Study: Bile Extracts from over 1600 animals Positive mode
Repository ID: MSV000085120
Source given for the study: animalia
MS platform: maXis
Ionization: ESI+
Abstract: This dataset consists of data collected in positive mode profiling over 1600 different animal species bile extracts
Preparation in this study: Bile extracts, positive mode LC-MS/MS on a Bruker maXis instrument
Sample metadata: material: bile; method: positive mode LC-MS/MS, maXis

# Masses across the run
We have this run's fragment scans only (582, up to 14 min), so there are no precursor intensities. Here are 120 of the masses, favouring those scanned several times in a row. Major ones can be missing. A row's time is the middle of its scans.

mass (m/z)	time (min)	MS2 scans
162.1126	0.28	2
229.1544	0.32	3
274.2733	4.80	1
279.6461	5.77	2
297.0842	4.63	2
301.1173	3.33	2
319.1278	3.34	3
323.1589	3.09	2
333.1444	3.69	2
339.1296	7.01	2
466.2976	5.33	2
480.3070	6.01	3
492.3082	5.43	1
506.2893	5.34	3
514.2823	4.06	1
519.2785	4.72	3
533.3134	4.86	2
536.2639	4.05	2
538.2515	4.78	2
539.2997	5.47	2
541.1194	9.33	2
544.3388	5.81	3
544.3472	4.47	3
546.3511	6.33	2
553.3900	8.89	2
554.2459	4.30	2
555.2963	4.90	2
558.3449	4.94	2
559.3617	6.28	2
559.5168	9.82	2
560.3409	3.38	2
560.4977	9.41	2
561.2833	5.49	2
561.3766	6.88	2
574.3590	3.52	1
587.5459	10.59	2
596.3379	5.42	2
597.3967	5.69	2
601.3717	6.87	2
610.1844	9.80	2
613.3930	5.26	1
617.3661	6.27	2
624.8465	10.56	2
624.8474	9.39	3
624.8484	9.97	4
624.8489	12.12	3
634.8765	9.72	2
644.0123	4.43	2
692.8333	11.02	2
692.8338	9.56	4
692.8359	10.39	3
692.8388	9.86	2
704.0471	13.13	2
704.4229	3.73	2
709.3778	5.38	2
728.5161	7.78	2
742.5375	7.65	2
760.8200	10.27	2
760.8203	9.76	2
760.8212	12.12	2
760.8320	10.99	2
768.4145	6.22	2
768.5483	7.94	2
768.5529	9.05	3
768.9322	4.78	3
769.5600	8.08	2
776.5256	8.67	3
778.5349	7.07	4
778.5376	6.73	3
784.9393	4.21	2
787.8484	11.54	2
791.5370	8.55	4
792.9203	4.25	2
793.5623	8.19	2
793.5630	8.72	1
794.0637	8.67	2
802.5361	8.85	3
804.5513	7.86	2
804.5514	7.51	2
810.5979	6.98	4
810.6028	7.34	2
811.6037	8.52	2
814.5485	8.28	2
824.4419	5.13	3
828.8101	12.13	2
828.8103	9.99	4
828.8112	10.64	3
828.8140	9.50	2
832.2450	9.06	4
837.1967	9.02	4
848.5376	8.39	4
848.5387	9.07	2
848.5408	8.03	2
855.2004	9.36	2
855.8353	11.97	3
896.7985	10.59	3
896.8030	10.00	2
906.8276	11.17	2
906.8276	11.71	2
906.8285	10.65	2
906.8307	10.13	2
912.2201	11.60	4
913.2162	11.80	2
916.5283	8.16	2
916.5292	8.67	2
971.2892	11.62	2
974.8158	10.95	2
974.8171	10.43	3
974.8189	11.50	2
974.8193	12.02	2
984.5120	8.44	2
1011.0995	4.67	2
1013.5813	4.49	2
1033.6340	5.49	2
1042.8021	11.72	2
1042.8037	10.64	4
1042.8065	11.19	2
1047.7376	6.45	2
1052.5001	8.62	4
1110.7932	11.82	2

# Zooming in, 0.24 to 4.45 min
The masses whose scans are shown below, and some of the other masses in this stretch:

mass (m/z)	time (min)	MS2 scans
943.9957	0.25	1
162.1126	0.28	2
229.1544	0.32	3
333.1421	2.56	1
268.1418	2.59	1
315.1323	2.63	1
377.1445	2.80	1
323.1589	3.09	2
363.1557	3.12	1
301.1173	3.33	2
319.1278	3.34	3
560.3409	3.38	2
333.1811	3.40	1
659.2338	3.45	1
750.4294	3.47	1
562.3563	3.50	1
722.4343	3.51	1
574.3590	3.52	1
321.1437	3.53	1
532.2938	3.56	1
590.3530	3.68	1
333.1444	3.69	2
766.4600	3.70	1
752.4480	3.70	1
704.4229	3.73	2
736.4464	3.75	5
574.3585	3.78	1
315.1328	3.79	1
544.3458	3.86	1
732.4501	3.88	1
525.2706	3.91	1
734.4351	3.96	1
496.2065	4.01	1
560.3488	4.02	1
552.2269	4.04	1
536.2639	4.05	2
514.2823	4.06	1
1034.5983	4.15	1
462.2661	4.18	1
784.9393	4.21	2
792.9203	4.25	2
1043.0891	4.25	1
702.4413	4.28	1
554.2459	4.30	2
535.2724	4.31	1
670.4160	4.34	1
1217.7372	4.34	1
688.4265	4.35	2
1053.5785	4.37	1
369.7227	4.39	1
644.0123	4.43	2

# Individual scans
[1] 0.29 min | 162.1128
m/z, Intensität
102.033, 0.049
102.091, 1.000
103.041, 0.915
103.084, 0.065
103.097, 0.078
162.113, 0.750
Likely formula C7H16NO3 ([M]+, ion C7H16NO3+). A better scan would help confirm this.
Candidates for C7H16NO3 [M]+, with the chance of each:
- CC(=O)OC(O)C[N+](C)(C)C (in silico) (11%)
- Carnitine, C[N+](C)(C)CC(O)CC(=O)O (9%)
- (2-hydroxy-3-methoxy-3-oxopropyl)-trimethylazanium, COC(=O)C(O)C[N+](C)(C)C (5%)
- something else (75%)
Peak formulas, by exact mass:
- 162.113 precursor
- 102.091 C5H12NO+ loss of C2H4O2

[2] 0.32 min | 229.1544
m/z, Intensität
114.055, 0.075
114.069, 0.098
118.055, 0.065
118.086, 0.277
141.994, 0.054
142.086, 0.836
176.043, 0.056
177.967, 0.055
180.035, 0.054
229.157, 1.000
Tentative formulas, best first: C11H21N2O3+ 0.41. Small ions: 118.086 C5H12NO2+, 114.055 C5H8NO2+.

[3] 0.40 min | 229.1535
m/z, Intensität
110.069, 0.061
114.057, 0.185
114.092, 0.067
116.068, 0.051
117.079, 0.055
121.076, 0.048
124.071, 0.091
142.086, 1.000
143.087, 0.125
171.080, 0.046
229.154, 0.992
[M]+ of C11H21N2O3; best candidate, uncertain: Tmap, CC(C(=O)N1CCCC1C(=O)[O-])[N+](C)(C)C.
Candidates, with the chance of each:
- Tmap, CC(C(=O)N1CCCC1C(=O)[O-])[N+](C)(C)C as [M]+ (67%)
- C[N+](C)(C)CCC(=O)N1CCCC1C(=O)O as [M]+ (in silico) (3%)
- something else (30%)
Peak formulas, by exact mass:
- 229.154 precursor
- 142.086 C7H12NO2+ loss of C4H9NO
- 121.076 C7H9N2+
- 114.092 C6H12NO+ loss of C5H9NO2

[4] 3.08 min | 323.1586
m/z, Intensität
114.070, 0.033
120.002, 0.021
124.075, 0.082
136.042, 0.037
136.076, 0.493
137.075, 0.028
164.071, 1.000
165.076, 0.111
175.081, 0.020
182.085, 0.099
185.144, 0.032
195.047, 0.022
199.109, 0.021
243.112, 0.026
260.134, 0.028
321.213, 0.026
Ion formula C16H23N2O5+; adduct and structure open.
Peak formulas, by exact mass:
- 164.071 C9H10NO2+ loss of C7H13NO3
- 136.076 C8H10NO+ loss of C8H13NO4
- 124.075 C7H10NO+ loss of C9H13NO4

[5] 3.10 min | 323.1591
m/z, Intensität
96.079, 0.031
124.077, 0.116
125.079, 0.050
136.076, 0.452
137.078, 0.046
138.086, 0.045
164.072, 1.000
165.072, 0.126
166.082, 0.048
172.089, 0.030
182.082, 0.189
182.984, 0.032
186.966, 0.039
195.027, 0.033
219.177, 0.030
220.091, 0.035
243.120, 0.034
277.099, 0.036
Ion formula C16H23N2O5+; adduct and structure open. A better scan would help confirm this.

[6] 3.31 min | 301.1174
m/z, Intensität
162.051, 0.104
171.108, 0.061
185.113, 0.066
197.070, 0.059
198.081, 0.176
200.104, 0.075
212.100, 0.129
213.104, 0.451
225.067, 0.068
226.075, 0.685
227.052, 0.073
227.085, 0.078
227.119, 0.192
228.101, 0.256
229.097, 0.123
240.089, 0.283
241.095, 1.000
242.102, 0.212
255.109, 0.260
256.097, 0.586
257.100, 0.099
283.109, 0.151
Likely formula C16H16N2O4 ([M+H]+, ion C16H17N2O4+).
Candidates for C16H16N2O4 [M+H]+, with the chance of each:
- C=CC1=C(C)C(=CC2=NC(=O)C(CCC(=O)O)=C2C)NC1=O (14%)
- CCc1cc(=O)n(C)c2c1C(=O)C1=C(NC(O)C=C1C)C2=O (4%)
- something else (82%)
Peak formulas, by exact mass:
- 283.109 C16H15N2O3+ loss of H2O
- 256.097 C15H14NO3+ loss of CH3NO
- 241.095 C14H13N2O2+ loss of C2H4O2
- 229.097 C13H13N2O2+ loss of C3H4O2
- 228.101 C14H14NO2+ loss of C2H3NO2
- 227.119 C14H15N2O+ loss of C2H2O3
- 225.067 C13H9N2O2+ loss of C3H8O2
- 213.104 C13H13N2O+ loss of C3H4O3
- 197.070 C12H9N2O+ loss of C4H8O3

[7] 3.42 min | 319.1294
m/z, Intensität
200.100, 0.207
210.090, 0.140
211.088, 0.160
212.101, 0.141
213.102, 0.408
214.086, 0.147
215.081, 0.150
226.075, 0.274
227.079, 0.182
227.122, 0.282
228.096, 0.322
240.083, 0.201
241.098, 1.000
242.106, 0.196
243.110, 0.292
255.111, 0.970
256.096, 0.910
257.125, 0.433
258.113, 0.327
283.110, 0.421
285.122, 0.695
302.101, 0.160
Likely formula C16H18N2O5 ([M+H]+, ion C16H19N2O5+).
Peak formulas, by exact mass:
- 302.101 C16H16NO5+ loss of NH3
- 283.110 C16H15N2O3+ loss of 2 H2O
- 258.113 C15H16NO3+ loss of CH3NO2
- 256.096 C15H14NO3+ loss of CH5NO2
- 255.111 C15H15N2O2+ loss of CH2O2 + H2O
- 241.098 C14H13N2O2+ loss of C2H6O3
- 215.081 C12H11N2O2+ loss of C4H8O3
- 214.086 C13H12NO2+ loss of C3H7NO3
- 213.102 C13H13N2O+ loss of C3H6O4
- 211.088 C13H11N2O+ loss of C3H8O4
- 210.090 C14H12NO+ loss of C2H7NO4

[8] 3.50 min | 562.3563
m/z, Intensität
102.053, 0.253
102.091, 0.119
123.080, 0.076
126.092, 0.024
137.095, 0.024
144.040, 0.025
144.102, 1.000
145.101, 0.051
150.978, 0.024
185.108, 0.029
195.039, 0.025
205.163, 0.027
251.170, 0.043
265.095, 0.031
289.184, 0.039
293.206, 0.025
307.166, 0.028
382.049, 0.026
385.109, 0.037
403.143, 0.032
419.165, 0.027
Likely formula C27H49N5O6 ([M+Na]+, ion C27H49N5NaO6+). Another ion of the same compound would help confirm this.
Peak formulas, by exact mass:
- 251.170 C9H23N4O4+
- 145.101 C11H13+
- 144.102 C7H14NO2+
- 123.080 C8H11O+
- 102.091 C5H12NO+

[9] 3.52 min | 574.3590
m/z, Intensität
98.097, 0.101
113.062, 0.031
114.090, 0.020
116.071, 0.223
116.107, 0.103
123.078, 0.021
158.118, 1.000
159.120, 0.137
Ion formula C29H52NO10+; adduct and structure open.
Peak formulas, by exact mass:
- 158.118 C8H16NO2+
- 116.107 C6H14NO+
- 116.071 C5H10NO2+
- 98.097 C6H12N+

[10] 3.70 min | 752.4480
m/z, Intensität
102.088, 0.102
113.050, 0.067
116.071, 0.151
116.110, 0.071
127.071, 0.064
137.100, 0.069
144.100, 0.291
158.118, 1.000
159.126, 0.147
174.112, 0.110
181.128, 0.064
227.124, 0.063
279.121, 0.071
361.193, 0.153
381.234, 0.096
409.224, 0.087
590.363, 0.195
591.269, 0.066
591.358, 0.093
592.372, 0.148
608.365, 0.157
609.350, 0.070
Small ions: 158.118 C8H16NO2+, 116.071 C5H10NO2+.

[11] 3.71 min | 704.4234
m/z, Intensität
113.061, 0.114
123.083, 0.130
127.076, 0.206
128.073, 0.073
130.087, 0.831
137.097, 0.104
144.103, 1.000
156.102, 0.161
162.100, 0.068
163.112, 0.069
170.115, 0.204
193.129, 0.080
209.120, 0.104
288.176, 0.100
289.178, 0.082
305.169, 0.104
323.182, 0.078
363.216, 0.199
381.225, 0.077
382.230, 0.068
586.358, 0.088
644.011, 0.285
Small ions: 163.112 C11H15O+, 137.097 C9H13O+, 130.087 C6H12NO2+, 127.076 C7H11O2+, 113.061 C6H9O2+.

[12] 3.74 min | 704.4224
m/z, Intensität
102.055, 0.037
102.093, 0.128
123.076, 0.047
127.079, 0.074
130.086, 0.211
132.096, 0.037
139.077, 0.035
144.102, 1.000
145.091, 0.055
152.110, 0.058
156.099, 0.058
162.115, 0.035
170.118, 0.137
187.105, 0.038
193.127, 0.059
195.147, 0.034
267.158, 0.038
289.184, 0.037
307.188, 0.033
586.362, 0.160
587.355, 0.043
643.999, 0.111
Ion formula probably C35H62NO13+.
Peak formulas, by exact mass:
- 587.355 C34H51O8+
- 586.362 C30H52NO10+ loss of C5H10O3
- 170.118 C9H16NO2+
- 144.102 C7H14NO2+
- 130.086 C6H12NO2+

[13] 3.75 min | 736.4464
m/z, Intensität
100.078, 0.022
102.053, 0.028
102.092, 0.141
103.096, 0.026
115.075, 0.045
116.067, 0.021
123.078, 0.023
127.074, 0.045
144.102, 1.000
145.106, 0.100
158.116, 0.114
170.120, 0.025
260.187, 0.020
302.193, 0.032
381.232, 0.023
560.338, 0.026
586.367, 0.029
Ion C42H55FN9O2+; neutral C42H54FN9O2, RDBE 20; structure open.
Peak formulas, by exact mass:
- 144.102 C7H14NO2+
- 127.074 C7H11O2+
- 115.075 C6H11O2+
- 102.092 C5H12NO+

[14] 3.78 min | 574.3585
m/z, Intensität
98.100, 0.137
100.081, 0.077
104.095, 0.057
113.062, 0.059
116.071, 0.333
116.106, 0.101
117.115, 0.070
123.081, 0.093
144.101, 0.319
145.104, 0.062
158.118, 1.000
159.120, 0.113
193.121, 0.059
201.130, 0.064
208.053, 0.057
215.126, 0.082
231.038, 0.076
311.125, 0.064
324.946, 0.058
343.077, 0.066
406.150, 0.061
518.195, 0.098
Small ions: 158.118 C8H16NO2+, 123.081 C8H11O+, 116.071 C5H10NO2+.

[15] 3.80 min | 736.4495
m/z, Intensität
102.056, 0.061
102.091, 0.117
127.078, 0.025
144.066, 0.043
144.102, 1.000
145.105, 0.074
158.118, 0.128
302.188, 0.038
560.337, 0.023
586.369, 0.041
Tentative formulas, best first: C36H66NO14+ 0.08. Small ions: 158.118 C8H16NO2+, 102.056 C4H8NO2+.

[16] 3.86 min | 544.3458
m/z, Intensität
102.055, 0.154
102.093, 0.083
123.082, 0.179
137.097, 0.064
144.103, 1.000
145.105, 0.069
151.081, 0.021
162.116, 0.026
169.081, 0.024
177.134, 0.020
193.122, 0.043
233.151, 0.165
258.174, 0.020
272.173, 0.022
Small ions: 144.103 C7H14NO2+, 137.097 C9H13O+, 102.055 C4H8NO2+.

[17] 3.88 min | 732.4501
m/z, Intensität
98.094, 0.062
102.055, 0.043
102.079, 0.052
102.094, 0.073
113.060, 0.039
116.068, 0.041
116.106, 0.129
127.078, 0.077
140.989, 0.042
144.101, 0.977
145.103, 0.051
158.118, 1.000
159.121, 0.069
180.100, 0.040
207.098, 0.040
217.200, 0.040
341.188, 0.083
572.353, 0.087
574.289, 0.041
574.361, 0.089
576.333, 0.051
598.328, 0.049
Ion formula probably C37H66NO13+.
Peak formulas, by exact mass:
- 576.333 C28H50NO11+ loss of C9H16O2
- 574.361 C29H52NO10+ loss of C8H14O3
- 574.289 C27H44NO12+ loss of C10H22O
- 341.188 C25H25O+
- 158.118 C8H16NO2+
- 144.101 C7H14NO2+
- 116.106 C6H14NO+
- 102.055 C4H8NO2+

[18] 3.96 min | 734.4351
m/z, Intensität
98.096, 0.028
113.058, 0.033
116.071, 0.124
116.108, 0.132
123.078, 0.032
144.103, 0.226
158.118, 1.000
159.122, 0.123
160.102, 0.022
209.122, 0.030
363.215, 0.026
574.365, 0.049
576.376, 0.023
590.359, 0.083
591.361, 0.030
Small ions: 158.118 C8H16NO2+, 144.103 C7H14NO2+, 116.108 C6H14NO+, 116.071 C5H10NO2+.

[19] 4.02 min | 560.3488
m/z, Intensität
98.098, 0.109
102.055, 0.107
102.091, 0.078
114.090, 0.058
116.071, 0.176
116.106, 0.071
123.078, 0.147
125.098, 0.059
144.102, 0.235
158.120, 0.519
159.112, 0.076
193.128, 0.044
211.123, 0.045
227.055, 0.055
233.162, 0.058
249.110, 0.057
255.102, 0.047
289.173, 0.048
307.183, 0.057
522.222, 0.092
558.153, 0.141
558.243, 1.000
Small ions: 116.071 C5H10NO2+, 102.055 C4H8NO2+, 98.098 C6H12N+.

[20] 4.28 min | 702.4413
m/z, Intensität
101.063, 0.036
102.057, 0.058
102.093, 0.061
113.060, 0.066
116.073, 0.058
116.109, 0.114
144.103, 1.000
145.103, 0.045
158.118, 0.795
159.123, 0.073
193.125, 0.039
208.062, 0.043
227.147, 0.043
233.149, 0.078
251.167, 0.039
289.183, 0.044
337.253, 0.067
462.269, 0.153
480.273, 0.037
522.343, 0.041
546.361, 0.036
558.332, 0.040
Ion formula probably C36H64NO12+. Likely class: Organooxygen compounds.
Peak formulas, by exact mass:
- 522.343 C29H48NO7+ loss of C7H16O5
- 462.269 C22H40NO9+
- 337.253 C24H33O+
- 208.062 C10H10NO4+
- 158.118 C8H16NO2+
- 144.103 C7H14NO2+
- 113.060 C6H9O2+

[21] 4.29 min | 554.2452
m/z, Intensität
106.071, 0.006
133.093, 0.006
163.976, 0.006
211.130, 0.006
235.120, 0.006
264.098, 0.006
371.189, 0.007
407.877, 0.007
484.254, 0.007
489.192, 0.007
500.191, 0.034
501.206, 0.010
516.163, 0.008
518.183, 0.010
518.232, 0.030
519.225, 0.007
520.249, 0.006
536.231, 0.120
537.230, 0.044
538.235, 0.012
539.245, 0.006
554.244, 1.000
Ion formula probably C29H36N3O8+. A better scan would help confirm this.

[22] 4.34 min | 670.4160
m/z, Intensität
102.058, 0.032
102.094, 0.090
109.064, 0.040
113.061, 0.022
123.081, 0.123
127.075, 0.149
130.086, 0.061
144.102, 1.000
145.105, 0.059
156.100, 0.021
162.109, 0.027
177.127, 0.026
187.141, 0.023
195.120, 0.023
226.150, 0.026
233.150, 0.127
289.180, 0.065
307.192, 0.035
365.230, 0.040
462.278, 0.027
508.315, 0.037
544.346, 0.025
Likely formula C35H59NO11 ([M+H]+, ion C35H60NO11+).
Peak formulas, by exact mass:
- 365.230 C21H33O5+
- 289.180 C18H25O3+
- 144.102 C7H14NO2+
- 130.086 C6H12NO2+
- 127.075 C7H11O2+
- 123.081 C8H11O+
- 109.064 C7H9O+

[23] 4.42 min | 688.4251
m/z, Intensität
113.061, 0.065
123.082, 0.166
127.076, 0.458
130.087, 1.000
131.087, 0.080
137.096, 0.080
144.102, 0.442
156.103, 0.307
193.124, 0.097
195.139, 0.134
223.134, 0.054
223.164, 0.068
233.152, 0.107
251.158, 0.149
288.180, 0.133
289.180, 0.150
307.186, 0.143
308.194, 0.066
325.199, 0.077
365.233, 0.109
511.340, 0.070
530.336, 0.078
Ion formula probably C35H62NO12+.
Peak formulas, by exact mass:
- 530.336 C27H48NO9+ loss of C8H14O3
- 511.340 C32H47O5+
- 365.233 C21H33O5+
- 325.199 C18H29O5+
- 289.180 C18H25O3+
- 288.180 C14H26NO5+
- 233.152 C15H21O2+
- 223.134 C13H19O3+
- 195.139 C12H19O2+
- 193.124 C12H17O2+
- 156.103 C8H14NO2+
- 144.102 C7H14NO2+
- 137.096 C9H13O+
- 130.087 C6H12NO2+
- 127.076 C7H11O2+
- 113.061 C6H9O2+

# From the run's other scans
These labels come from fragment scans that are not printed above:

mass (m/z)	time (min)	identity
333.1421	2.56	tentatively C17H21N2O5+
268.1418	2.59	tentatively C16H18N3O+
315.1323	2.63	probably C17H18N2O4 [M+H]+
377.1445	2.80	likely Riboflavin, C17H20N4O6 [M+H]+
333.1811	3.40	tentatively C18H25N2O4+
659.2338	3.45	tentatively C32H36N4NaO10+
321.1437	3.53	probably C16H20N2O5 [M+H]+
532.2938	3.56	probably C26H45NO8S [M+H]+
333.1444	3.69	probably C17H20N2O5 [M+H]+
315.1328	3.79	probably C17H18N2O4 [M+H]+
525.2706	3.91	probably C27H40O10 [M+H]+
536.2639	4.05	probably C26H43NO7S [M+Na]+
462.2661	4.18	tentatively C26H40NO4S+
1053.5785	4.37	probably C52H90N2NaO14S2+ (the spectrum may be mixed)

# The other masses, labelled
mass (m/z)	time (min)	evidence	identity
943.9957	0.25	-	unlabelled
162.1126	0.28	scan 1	probably C7H16NO3 [M]+
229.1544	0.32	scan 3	tentatively Tmap, C11H21N2O3 [M]+
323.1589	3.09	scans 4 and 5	C16H23N2O5+
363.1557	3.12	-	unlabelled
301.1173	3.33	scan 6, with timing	probably [M+H-H2O]+ of the molecule that gives 319.1278 (C16H18N2O5)
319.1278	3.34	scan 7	probably C16H18N2O5 [M+H]+
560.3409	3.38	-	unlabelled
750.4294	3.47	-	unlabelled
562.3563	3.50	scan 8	probably C27H49N5O6 [M+Na]+
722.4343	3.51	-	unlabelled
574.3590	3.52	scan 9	C29H52NO10+
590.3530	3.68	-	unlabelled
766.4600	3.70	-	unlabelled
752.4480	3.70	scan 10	unlabelled
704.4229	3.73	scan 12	tentatively C35H62NO13+
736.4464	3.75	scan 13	C42H55FN9O2+
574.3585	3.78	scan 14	unlabelled
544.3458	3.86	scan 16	unlabelled
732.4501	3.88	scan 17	tentatively C37H66NO13+
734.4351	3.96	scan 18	unlabelled
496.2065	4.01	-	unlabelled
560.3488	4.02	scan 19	unlabelled
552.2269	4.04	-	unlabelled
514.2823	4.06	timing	probably [M+H]+ of the molecule that gives 536.2639 (C26H43NO7S)
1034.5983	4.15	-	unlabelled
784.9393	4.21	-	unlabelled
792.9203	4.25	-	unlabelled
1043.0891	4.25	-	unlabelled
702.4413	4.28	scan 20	tentatively C36H64NO12+
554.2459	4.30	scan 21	tentatively C29H36N3O8+
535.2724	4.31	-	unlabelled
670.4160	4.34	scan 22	probably C35H59NO11 [M+H]+
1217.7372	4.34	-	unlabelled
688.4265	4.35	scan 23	tentatively C35H62NO12+
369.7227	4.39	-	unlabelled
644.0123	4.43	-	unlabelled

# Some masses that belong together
- At 3.34 min, 2 masses probably come from one molecule, C16H18N2O5: 319.1278 [M+H]+ and 301.1173 [M+H-H2O]+.
- At 4.05 min, 2 masses probably come from one molecule, C26H43NO7S: 536.2639 [M+Na]+ and 514.2823 [M+H]+.